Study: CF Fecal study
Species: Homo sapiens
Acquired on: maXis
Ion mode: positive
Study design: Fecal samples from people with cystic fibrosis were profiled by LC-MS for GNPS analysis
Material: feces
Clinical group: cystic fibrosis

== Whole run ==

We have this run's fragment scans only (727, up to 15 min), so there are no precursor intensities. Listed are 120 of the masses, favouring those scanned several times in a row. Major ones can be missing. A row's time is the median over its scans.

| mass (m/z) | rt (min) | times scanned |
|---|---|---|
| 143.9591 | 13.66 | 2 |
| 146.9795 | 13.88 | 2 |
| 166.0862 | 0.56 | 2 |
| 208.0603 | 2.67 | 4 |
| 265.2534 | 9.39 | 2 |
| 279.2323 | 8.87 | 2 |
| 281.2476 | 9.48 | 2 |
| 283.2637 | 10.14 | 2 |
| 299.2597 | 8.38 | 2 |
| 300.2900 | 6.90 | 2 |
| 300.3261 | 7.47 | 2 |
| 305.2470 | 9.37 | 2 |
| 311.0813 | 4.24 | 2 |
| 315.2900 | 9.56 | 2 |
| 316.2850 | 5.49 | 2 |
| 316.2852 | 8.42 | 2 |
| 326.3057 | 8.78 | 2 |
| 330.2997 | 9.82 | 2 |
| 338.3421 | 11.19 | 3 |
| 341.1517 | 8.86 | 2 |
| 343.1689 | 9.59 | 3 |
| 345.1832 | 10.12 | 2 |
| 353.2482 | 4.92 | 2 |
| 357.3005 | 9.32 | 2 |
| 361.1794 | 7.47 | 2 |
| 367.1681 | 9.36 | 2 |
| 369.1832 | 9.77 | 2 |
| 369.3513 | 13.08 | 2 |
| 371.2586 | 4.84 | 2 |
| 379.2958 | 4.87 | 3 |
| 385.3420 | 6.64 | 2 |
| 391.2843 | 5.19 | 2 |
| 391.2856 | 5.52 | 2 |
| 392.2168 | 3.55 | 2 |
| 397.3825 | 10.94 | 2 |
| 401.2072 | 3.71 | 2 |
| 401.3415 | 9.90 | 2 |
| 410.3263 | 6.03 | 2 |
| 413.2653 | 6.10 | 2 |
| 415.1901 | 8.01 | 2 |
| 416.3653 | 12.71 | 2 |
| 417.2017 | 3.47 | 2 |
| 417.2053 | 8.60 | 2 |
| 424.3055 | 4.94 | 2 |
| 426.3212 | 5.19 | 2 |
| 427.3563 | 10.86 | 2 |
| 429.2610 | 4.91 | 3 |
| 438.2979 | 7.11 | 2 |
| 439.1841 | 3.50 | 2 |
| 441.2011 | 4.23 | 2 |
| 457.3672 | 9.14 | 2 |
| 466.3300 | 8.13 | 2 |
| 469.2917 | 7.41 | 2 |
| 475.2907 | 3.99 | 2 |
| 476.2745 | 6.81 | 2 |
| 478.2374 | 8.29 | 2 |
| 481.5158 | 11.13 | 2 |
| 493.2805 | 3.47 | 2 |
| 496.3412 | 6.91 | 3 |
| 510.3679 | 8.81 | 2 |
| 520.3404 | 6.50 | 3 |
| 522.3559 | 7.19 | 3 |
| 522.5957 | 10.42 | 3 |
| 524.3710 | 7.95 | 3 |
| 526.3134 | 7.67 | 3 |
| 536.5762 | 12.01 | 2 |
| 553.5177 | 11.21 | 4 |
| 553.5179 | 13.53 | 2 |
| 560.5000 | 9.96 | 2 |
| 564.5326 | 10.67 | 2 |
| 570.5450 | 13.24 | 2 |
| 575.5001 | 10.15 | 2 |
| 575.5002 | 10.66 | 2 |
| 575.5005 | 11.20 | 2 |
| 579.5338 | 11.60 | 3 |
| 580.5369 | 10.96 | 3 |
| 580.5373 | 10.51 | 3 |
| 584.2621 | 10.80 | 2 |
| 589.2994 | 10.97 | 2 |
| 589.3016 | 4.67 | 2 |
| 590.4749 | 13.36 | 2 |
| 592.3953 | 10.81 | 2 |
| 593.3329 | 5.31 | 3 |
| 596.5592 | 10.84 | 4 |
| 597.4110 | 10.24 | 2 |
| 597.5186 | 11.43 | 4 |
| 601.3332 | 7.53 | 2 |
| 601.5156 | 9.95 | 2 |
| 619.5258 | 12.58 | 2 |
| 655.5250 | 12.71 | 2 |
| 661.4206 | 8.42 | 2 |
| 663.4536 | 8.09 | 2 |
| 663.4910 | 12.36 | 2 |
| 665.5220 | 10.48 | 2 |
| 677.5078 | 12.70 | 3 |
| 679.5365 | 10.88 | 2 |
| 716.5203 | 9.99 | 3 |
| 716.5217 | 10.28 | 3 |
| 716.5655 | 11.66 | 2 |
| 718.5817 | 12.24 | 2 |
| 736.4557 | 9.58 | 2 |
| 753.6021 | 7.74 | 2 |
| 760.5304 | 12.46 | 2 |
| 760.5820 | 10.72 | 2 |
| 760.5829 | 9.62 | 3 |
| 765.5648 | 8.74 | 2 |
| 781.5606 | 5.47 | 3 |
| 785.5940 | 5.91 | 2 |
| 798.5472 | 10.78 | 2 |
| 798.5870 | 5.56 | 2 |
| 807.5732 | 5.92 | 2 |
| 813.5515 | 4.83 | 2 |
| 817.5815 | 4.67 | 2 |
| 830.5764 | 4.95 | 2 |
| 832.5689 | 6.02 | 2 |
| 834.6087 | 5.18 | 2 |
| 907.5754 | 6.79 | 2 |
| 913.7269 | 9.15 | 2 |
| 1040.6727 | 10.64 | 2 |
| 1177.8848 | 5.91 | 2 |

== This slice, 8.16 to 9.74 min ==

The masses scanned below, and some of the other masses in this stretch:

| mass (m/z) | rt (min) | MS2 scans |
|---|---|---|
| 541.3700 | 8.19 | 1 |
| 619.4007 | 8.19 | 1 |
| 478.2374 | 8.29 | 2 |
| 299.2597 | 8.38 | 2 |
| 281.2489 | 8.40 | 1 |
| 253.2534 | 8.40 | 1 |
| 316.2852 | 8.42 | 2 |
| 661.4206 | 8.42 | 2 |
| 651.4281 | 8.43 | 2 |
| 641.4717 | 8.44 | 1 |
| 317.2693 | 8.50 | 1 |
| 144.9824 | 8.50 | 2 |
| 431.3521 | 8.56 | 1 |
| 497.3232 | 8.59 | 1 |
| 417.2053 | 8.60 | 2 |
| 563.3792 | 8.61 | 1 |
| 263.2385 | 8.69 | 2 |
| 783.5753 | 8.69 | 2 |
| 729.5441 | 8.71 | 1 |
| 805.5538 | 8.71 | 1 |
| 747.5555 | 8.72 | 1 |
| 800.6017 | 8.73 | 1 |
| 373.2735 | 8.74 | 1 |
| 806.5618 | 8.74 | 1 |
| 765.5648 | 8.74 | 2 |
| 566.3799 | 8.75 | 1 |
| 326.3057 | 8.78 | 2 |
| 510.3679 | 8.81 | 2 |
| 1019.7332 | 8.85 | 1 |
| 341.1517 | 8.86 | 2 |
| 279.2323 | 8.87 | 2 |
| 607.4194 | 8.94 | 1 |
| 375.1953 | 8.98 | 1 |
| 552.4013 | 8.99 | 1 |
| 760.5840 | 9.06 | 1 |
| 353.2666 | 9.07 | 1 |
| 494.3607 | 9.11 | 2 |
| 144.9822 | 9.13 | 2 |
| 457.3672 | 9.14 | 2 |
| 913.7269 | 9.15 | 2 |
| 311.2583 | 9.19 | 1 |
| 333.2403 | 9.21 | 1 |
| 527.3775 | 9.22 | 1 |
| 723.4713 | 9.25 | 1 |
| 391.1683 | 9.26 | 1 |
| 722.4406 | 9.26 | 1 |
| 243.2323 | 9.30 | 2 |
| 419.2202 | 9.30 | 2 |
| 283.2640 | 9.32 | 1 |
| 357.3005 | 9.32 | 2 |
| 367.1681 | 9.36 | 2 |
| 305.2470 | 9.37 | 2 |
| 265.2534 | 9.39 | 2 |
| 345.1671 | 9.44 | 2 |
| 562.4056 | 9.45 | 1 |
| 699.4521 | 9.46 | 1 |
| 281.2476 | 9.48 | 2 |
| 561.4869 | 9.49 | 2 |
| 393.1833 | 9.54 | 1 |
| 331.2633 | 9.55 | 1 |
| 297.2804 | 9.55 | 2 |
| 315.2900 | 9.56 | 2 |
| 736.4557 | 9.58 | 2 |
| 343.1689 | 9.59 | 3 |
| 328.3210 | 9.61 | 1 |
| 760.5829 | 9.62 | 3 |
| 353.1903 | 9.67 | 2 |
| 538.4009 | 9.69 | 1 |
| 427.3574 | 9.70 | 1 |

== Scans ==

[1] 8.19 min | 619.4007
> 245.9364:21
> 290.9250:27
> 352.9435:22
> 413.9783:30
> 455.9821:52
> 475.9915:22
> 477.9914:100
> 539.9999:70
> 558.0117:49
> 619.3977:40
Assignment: Ion formula C39H55O6+; adduct and structure open. This scan alone may not settle the call. Much of the strong signal is not assigned to this ion.

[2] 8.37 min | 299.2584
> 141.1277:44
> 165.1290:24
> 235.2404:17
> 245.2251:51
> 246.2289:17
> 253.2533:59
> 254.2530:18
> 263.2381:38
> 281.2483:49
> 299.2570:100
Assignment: Ion formula C18H35O3+; adduct and structure open. This scan alone may not settle the call. Estimated probability 0.97.
Peaks:
- 141.1277: C9H17O+
- 235.2404: C17H31+ (loss of CH2O2 + H2O)
- 245.2251: C18H29+ (loss of 3 H2O)
- 253.2533: C17H33O+ (loss of CH2O2)
- 263.2381: C18H31O+ (loss of 2 H2O)
- 281.2483: C18H33O2+ (loss of H2O)
- 299.2570: C18H35O3+ (precursor)

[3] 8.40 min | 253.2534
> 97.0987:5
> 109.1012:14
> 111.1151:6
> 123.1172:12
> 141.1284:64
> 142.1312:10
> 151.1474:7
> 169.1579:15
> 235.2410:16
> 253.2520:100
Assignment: Ion formula C17H33O+; adduct and structure open. Estimated probability 1.00.
Peaks:
- 109.1012: C8H13+
- 123.1172: C9H15+
- 141.1284: C9H17O+
- 151.1474: C11H19+
- 169.1579: C11H21O+ (loss of C6H12)
- 235.2410: C17H31+ (loss of H2O)
- 253.2520: C17H33O+ (precursor)

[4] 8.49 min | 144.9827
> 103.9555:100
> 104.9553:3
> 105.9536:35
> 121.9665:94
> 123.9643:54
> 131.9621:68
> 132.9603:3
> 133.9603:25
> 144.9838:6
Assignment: Reads as inorganic or metal-containing ion. Estimated probability 0.80.

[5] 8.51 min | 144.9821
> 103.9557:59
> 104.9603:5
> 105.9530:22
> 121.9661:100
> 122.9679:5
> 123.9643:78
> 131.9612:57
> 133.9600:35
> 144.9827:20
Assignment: Reads as inorganic or metal-containing ion. Estimated probability 0.80.

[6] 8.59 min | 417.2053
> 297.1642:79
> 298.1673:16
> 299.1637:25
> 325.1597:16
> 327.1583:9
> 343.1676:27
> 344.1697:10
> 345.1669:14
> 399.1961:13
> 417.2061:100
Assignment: Losses from the precursor: H2O to 399.1961. Ranked ion formulas (unconfirmed): C19H33N2O6S+ 0.30.

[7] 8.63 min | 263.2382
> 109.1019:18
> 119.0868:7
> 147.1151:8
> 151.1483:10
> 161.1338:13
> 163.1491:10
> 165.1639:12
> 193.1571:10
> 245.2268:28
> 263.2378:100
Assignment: Ion formula C18H31O+; adduct and structure open. This scan alone may not settle the call. Estimated probability 0.97.
Peaks:
- 109.1019: C8H13+
- 151.1483: C11H19+
- 163.1491: C12H19+
- 165.1639: C12H21+ (loss of C6H10O)
- 245.2268: C18H29+ (loss of H2O)
- 263.2378: C18H31O+ (precursor)

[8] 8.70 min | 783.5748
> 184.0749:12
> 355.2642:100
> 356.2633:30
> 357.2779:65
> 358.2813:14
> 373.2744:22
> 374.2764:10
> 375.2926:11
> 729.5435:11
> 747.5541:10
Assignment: [M+H]+ of C48H78O8; a weak lead is CC(CCC(=O)O)C1CCC2C3C(O)CC4CC(OC(=O)CCC(C)C5CCC6C7C(O)CC8CC(O)CCC8(C)C7CC(O)C56C)CCC4(C)C3CCC12C or something close to it. Estimated probability 0.51.
Peaks:
- 355.2642: C24H35O2+
- 357.2779: C24H37O2+
- 373.2744: C24H37O3+
- 729.5435: C48H73O5+ (loss of 3 H2O)
- 747.5541: C48H75O6+ (loss of 2 H2O)
Chance of each structure for C48H78O8 [M+H]+:
- CC(CCC(=O)O)C1CCC2C3C(O)CC4CC(OC(=O)CCC(C)C5CCC6C7C(O)CC8CC(O)CCC8(C)C7CC(O)C56C)CCC4(C)C3CCC12C, p=0.24
- CC(CCC(=O)OC1CCC2(C)C(C1)CC(O)C1C2CC(O)C2(C)C(C(C)CCC(=O)O)CCC12)C1CCC2C3CCC4CC(O)CCC4(C)C3CC(O)C12C, p=0.12
- CC(CCC(=O)OC1CCC2(C)C(C1)CC(O)C1C2CC(O)C2(C)C(C(C)CCC(=O)O)CCC12)C1CCC2C3C(O)CC4CC(O)CCC4(C)C3CCC12C, p=0.07
- not listed, p=0.57

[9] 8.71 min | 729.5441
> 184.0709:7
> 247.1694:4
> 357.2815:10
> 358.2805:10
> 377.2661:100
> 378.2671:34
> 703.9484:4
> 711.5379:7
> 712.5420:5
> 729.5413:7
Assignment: Tentative composition C48H73O5+. Another ion of the same compound would help confirm this. Estimated probability 0.81.
Peaks:
- 247.1694: C16H23O2+
- 377.2661: C23H37O4+
- 711.5379: C48H71O4+ (loss of H2O)
- 729.5413: C48H73O5+ (precursor)

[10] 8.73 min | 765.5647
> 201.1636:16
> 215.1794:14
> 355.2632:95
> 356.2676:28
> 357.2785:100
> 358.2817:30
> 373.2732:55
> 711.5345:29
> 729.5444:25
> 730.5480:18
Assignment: Appears at about the same time as scan 8, and together they fit one molecule, C48H78O8, as [M+H]+ there and [M+H-H2O]+ here. That would make the ion C48H77O7+.
Peaks:
- 201.1636: C15H21+
- 215.1794: C16H23+
- 355.2632: C24H35O2+
- 357.2785: C24H37O2+
- 373.2732: C24H37O3+
- 711.5345: C48H71O4+ (loss of 3 H2O)
- 729.5444: C48H73O5+ (loss of 2 H2O)
- 730.5480: C48H74O5+•
Chance of each structure:
- CC(CCC(=O)O)C1CCC2C3C(O)CC4CC(OC(=O)CCC(C)C5CCC6C7C(O)CC8CC(O)CCC8(C)C7CC(O)C56C)CCC4(C)C3CCC12C as [M+H-H2O]+, p=0.14
- CC(CCC(=O)OC1CCC2(C)C(C1)CC(O)C1C2CCC2(C)C(C(C)CCC(=O)O)CCC12)C1CCC2C3C(O)CC4CC(=O)CCC4(C)C3CCC12C as [M+H]+ (in silico), p=0.08
- CC(CCC(=O)OC1CCC2(C)C(C1)CC(O)C1C2CC(O)C2(C)C(C(C)CCC(=O)O)CCC12)C1CCC2C3C(O)CC4CC(O)CCC4(C)C3CCC12C as [M+H-H2O]+, p=0.06
- not listed, p=0.72

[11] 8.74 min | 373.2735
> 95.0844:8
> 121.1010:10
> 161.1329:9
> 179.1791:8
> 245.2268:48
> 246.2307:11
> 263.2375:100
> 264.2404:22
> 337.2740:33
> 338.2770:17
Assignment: Tentative composition C24H37O3+. Estimated probability 0.54.
Peaks:
- 95.0844: C7H11+
- 121.1010: C9H13+
- 161.1329: C12H17+
- 179.1791: C13H23+
- 245.2268: C18H29+
- 263.2375: C18H31O+

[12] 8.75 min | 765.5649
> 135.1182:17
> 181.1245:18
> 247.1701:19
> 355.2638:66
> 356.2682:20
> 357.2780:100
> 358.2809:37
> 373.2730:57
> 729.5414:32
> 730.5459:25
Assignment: Appears at about the same time as scan 8, and together they fit one molecule, C48H78O8, as [M+H]+ there and [M+H-H2O]+ here. The ion is then C48H77O7+.
Peaks:
- 247.1701: C16H23O2+
- 355.2638: C24H35O2+
- 357.2780: C24H37O2+
- 373.2730: C24H37O3+
- 729.5414: C48H73O5+ (loss of 2 H2O)

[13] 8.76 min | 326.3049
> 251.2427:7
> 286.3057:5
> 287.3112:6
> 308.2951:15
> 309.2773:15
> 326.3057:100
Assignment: Ion formula C20H40NO2+; adduct and structure open. Estimated probability 1.00.
Peaks:
- 308.2951: C20H38NO+ (loss of H2O)
- 309.2773: C20H37O2+ (loss of NH3)
- 326.3057: C20H40NO2+ (precursor)

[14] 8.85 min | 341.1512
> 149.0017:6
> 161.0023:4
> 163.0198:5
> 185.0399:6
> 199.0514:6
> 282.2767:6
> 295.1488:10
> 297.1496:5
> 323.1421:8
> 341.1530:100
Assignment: Tentative composition C18H26ClO4+. This scan alone may not settle the call.

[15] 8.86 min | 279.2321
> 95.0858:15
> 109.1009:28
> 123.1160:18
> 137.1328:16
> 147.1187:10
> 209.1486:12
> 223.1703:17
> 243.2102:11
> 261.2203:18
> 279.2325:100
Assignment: Ion formula C18H31O2+; adduct and structure open. Estimated probability 1.00.
Peaks:
- 95.0858: C7H11+
- 109.1009: C8H13+
- 123.1160: C9H15+
- 137.1328: C10H17+
- 223.1703: C14H23O2+ (loss of C4H8)
- 243.2102: C18H27+ (loss of 2 H2O)
- 261.2203: C18H29O+ (loss of H2O)
- 279.2325: C18H31O2+ (precursor)

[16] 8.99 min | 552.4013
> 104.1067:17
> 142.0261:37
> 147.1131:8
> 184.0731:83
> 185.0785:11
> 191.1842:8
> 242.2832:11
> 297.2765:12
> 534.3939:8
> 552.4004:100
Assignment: Fragments are those of a lysophosphatidylcholine. Mass fits LPC 20:0, C28H58NO7P, as [M+H]+. The spectrum gives chain length, not branching or attachment site.
Peaks:
- 104.1067: C5H14NO+
- 142.0261: C2H9NO4P+
- 184.0731: C5H15NO4P+
- 242.2832: C16H36N+
- 297.2765: C19H37O2+
- 534.3939: C28H57NO6P+ (loss of H2O)
- 552.4004: C28H59NO7P+ (precursor)

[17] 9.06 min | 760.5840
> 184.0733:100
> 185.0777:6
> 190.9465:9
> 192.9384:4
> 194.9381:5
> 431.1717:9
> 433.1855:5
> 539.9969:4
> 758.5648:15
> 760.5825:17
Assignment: [M+H]+ of PC 34:1, C42H82NO8P (rule-based lipid annotation).
Peaks:
- 184.0733: C5H15NO4P+
- 760.5825: C42H83NO8P+ (precursor)

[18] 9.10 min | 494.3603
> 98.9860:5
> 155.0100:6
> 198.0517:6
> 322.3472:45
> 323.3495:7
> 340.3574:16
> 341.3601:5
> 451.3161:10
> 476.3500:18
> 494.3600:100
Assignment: C25H52NO6P, [M+H]+: LPE O-20:1 or an isomer (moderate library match).
Peaks:
- 155.0100: C3H8O5P+
- 198.0517: C5H13NO5P+
- 322.3472: C22H44N+
- 340.3574: C22H46NO+
- 476.3500: C25H51NO5P+ (loss of H2O)
- 494.3600: C25H53NO6P+ (precursor)

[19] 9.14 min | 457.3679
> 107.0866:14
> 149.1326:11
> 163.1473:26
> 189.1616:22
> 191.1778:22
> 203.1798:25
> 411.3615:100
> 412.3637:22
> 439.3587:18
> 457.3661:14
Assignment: Ion formula C30H49O3+; adduct and structure open. Estimated probability 1.00.
Peaks:
- 107.0866: C8H11+
- 149.1326: C11H17+
- 163.1473: C12H19+
- 203.1798: C15H23+
- 411.3615: C29H47O+ (loss of CH2O2)
- 439.3587: C30H47O2+ (loss of H2O)
- 457.3661: C30H49O3+ (precursor)

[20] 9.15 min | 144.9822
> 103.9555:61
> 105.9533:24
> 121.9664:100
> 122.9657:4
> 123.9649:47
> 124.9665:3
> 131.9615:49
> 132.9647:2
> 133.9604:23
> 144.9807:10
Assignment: Reads as inorganic or metal-containing ion. Estimated probability 0.80.

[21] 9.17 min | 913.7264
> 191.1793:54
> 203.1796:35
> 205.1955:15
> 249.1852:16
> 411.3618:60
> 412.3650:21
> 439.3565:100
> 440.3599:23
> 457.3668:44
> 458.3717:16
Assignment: Ion formula C60H97O6+; adduct and structure open. Estimated probability 0.96.
Peaks:
- 191.1793: C14H23+
- 203.1796: C15H23+
- 205.1955: C15H25+
- 249.1852: C16H25O2+
- 411.3618: C29H47O+
- 439.3565: C30H47O2+
- 457.3668: C30H49O3+

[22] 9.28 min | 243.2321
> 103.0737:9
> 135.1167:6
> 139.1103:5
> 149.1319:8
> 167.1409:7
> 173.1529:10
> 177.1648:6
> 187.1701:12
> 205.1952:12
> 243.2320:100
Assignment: Ion formula C15H31O2+; adduct and structure open. This scan alone may not settle the call.

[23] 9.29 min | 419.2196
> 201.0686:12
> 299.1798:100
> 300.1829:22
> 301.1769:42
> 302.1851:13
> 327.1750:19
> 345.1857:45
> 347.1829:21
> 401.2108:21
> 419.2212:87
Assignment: Losses from the precursor: H2O to 401.2108. Ranked ion formulas (unconfirmed): C19H35N2O6S+ 0.08.

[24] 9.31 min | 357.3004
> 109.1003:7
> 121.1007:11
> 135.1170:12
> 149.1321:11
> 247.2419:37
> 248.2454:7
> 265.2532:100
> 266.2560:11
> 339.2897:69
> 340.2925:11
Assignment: MG 18:1, C21H40O4, [M+H]+ (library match).
Peaks:
- 109.1003: C8H13+
- 121.1007: C9H13+
- 135.1170: C10H15+
- 149.1321: C11H17+
- 247.2419: C18H31+
- 265.2532: C18H33O+ (loss of C3H8O3)
- 339.2897: C21H39O3+ (loss of H2O)

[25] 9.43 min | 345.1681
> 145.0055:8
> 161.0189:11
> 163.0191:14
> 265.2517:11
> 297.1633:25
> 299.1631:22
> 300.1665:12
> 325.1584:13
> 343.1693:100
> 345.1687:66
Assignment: Losses from the precursor: CH2O2 to 299.1631, CH4S to 297.1633.

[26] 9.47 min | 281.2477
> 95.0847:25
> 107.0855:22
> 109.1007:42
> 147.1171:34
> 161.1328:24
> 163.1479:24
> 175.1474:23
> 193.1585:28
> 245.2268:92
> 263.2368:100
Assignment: C18H33O2+; most likely C18H32O2 as [M+H]+. No structure assigned. Estimated probability 0.80.
Peaks:
- 95.0847: C7H11+
- 107.0855: C8H11+
- 109.1007: C8H13+
- 147.1171: C11H15+
- 163.1479: C12H19+
- 193.1585: C13H21O+ (loss of C5H12O)
- 245.2268: C18H29+ (loss of 2 H2O)
- 263.2368: C18H31O+ (loss of H2O)

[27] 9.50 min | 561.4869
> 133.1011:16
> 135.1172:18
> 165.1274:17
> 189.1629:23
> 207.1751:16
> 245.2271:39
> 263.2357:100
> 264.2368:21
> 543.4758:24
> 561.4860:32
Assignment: Comes out with scan 26, and together they fit one molecule, C18H32O2, as [M+H]+ there and [2M+H]+ here. The ion is then C36H65O4+.
Peaks:
- 133.1011: C10H13+
- 135.1172: C10H15+
- 165.1274: C11H17O+
- 189.1629: C14H21+
- 207.1751: C14H23O+
- 245.2271: C18H29+
- 263.2357: C18H31O+
- 543.4758: C36H63O3+ (loss of H2O)
- 561.4860: C36H65O4+ (precursor)

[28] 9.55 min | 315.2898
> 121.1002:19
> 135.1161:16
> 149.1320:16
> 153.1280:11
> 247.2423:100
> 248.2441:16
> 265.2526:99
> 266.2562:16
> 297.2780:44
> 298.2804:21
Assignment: C19H39O3+; most likely C19H38O3 as [M+H]+. No structure assigned. Estimated probability 0.99.
Peaks:
- 121.1002: C9H13+
- 135.1161: C10H15+
- 149.1320: C11H17+
- 153.1280: C10H17O+
- 247.2423: C18H31+
- 265.2526: C18H33O+
- 297.2780: C19H37O2+ (loss of H2O)
Chance of each structure for C19H38O3 [M+H]+:
- methyl 10-hydroxyoctadecanoate, CCCCCCCCC(O)CCCCCCCCC(=O)OC, p=0.15
- methyl 11-hydroxyoctadecanoate, CCCCCCCC(O)CCCCCCCCCC(=O)OC, p=0.11
- Methyl 12-hydroxyoctadecanoate, CCCCCCC(O)CCCCCCCCCCC(=O)OC, p=0.09
- methyl 13-hydroxyoctadecanoate, CCCCCC(O)CCCCCCCCCCCC(=O)OC, p=0.09
- methyl (9R)-9-hydroxyoctadecanoate, CCCCCCCCCC(O)CCCCCCCC(=O)OC, p=0.09
- not listed, p=0.47

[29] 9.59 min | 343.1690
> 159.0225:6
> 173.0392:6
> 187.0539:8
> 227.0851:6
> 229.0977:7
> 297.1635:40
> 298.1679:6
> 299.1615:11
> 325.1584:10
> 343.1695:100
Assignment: Losses from the precursor: H2O to 325.1584, CH2O2 to 297.1635.

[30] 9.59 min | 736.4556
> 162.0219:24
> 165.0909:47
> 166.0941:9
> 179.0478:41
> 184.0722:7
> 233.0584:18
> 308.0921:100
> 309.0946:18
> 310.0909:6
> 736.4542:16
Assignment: C39H66N3O8S+; most likely C39H65N3O8S as [M+H]+. No structure assigned. Estimated probability 0.89.
Peaks:
- 162.0219: C5H8NO3S+
- 165.0909: C10H13O2+
- 736.4542: C39H66N3O8S+ (precursor)

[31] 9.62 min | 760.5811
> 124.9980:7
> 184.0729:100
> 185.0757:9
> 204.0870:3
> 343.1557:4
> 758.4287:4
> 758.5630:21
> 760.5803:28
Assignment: phosphatidylcholine; PC 34:1; C42H82NO8P; [M+H]+.
Peaks:
- 184.0729: C5H15NO4P+
- 760.5803: C42H83NO8P+ (precursor)

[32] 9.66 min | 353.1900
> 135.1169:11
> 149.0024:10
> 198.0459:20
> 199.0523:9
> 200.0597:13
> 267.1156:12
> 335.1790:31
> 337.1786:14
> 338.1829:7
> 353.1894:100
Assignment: Losses from the precursor: H2O to 335.1790. Fragments with one fitting formula: 135.1169 C10H15+.

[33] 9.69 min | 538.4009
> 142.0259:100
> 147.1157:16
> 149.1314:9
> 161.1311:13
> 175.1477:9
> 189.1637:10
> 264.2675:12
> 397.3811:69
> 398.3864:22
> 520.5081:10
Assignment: C31H57NO4P+; most likely C31H56NO4P as [M+H]+. No structure assigned. Estimated probability 0.72. Class: Steroids and steroid derivatives.
Peaks:
- 142.0259: C2H9NO4P+
- 147.1157: C11H15+
- 149.1314: C11H17+
- 175.1477: C13H19+
- 189.1637: C14H21+
- 264.2675: C18H34N+
- 397.3811: C29H49+

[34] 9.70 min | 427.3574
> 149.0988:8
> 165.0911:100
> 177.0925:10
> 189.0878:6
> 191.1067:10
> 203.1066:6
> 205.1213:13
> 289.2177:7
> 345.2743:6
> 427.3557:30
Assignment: Ion formula C29H47O2+; adduct and structure open. Estimated probability 0.94.
Peaks:
- 165.0911: C10H13O2+
- 191.1067: C12H15O2+
- 203.1066: C13H15O2+
- 205.1213: C13H17O2+
- 289.2177: C19H29O2+
- 427.3557: C29H47O2+ (precursor)
Chance of each structure for C29H46O2 [M+H]+:
- CC(C)=CCCC(C)=CCCC(C)CCCC1(C)CCc2c(C)c(O)c(C)c(C)c2O1, p=0.48
- not listed, p=0.52

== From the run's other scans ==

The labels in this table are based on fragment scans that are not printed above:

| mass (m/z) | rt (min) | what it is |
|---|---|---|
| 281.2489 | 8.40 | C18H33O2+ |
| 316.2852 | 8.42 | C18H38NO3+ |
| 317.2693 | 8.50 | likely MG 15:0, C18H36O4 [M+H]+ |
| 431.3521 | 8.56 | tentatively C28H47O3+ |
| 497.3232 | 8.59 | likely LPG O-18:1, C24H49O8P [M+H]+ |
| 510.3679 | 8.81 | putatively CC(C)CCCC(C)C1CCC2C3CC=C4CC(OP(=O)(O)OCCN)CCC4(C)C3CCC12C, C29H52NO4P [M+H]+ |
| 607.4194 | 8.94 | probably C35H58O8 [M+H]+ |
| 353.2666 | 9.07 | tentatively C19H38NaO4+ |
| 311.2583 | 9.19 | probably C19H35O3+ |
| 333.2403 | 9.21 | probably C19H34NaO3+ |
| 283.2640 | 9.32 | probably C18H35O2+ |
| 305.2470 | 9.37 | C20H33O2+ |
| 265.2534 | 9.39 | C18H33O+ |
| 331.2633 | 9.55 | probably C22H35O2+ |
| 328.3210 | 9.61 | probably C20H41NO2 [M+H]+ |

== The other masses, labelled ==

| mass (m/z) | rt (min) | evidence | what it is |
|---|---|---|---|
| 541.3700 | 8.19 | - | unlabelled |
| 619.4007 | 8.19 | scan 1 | probably C39H55O6+ (the spectrum may be mixed) |
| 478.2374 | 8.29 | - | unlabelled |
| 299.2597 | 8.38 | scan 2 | probably C18H35O3+ |
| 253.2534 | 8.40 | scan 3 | C17H33O+ |
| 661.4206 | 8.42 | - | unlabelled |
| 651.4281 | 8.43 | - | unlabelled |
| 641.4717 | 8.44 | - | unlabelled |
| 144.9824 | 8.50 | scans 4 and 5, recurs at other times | probably an inorganic or metal-containing ion (perhaps background, or a peak's tail) |
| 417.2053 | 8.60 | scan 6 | unlabelled |
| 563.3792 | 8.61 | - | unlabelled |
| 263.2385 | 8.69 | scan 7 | probably C18H31O+ |
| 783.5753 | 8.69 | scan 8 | tentatively CC(CCC(=O)O)C1CCC2C3C(O)CC4CC(OC(=O)CCC(C)C5CCC6C7C(O)CC8CC(O)CCC8(C)C7CC(O)C56C)CCC4(C)C3CCC12C or an isomer, C48H78O8 [M+H]+ |
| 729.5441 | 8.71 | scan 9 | tentatively C48H73O5+ |
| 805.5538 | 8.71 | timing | probably [M+Na]+ of the molecule that gives 783.5753 (C48H78O8) |
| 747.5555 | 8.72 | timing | probably [M+H-2H2O]+ of the molecule that gives 783.5753 (C48H78O8) |
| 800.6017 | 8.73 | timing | probably [M+NH4]+ of the molecule that gives 783.5753 (C48H78O8) |
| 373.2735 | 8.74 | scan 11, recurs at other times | tentatively C24H37O3+ (perhaps background, or a peak's tail) |
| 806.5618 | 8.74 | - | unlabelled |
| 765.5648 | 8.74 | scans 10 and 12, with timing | probably [M+H-H2O]+ of the molecule that gives 783.5753 (C48H78O8) |
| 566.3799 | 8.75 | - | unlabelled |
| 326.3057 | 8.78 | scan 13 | C20H40NO2+ |
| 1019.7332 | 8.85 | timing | probably [2M+H]+ of the molecule that gives 510.3679 (C29H52NO4P) |
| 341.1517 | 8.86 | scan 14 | tentatively C18H26ClO4+ |
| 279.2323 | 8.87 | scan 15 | C18H31O2+ |
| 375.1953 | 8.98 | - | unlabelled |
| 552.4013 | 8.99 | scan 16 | LPC 20:0, C28H58NO7P [M+H]+ |
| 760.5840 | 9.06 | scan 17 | PC 34:1, C42H82NO8P [M+H]+ |
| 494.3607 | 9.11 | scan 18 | tentatively LPE O-20:1 or an isomer, C25H52NO6P [M+H]+ |
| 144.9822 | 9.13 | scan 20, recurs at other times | probably an inorganic or metal-containing ion (perhaps background, or a peak's tail) |
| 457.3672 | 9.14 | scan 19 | C30H49O3+ |
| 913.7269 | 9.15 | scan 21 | C60H97O6+ |
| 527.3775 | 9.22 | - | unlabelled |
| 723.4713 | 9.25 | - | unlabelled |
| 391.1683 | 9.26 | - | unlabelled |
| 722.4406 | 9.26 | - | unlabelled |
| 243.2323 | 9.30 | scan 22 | probably C15H31O2+ |
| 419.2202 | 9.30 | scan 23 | unlabelled |
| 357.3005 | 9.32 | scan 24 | putatively MG 18:1, C21H40O4 [M+H]+ |
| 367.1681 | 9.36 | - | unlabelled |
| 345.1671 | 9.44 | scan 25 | unlabelled |
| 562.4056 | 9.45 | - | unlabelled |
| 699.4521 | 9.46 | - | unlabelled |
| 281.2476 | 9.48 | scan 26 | probably C18H32O2 [M+H]+ |
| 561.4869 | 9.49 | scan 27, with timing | probably [2M+H]+ of the molecule that gives 281.2476 (C18H32O2) |
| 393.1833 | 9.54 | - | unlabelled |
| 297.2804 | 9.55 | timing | probably [M+H-H2O]+ of the molecule that gives 315.2900 (C19H38O3) |
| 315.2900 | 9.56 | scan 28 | probably C19H38O3 [M+H]+ |
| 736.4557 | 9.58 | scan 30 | probably C39H65N3O8S [M+H]+ |
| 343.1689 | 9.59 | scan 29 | unlabelled |
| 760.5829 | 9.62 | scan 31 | PC 34:1, C42H82NO8P [M+H]+ |
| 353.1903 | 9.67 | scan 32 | unlabelled |
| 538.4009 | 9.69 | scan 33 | probably C31H56NO4P [M+H]+ |
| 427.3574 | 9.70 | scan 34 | C29H47O2+ |

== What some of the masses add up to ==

- At 8.69 min, 5 masses probably come from one molecule, tentatively CC(CCC(=O)O)C1CCC2C3C(O)CC4CC(OC(=O)CCC(C)C5CCC6C7C(O)CC8CC(O)CCC8(C)C7CC(O)C56C)CCC4(C)C3CCC12C or an isomer (C48H78O8): 783.5753 [M+H]+, 805.5538 [M+Na]+, 800.6017 [M+NH4]+, 765.5648 [M+H-H2O]+ and 747.5555 [M+H-2H2O]+.
- At 8.81 min, 2 masses probably come from one molecule, putatively CC(C)CCCC(C)C1CCC2C3CC=C4CC(OP(=O)(O)OCCN)CCC4(C)C3CCC12C (C29H52NO4P): 510.3679 [M+H]+ and 1019.7332 [2M+H]+.
- At 9.48 min, 2 masses probably come from one molecule, C18H32O2: 281.2476 [M+H]+ and 561.4869 [2M+H]+.
- At 9.56 min, 2 masses probably come from one molecule, C19H38O3: 315.2900 [M+H]+ and 297.2804 [M+H-H2O]+.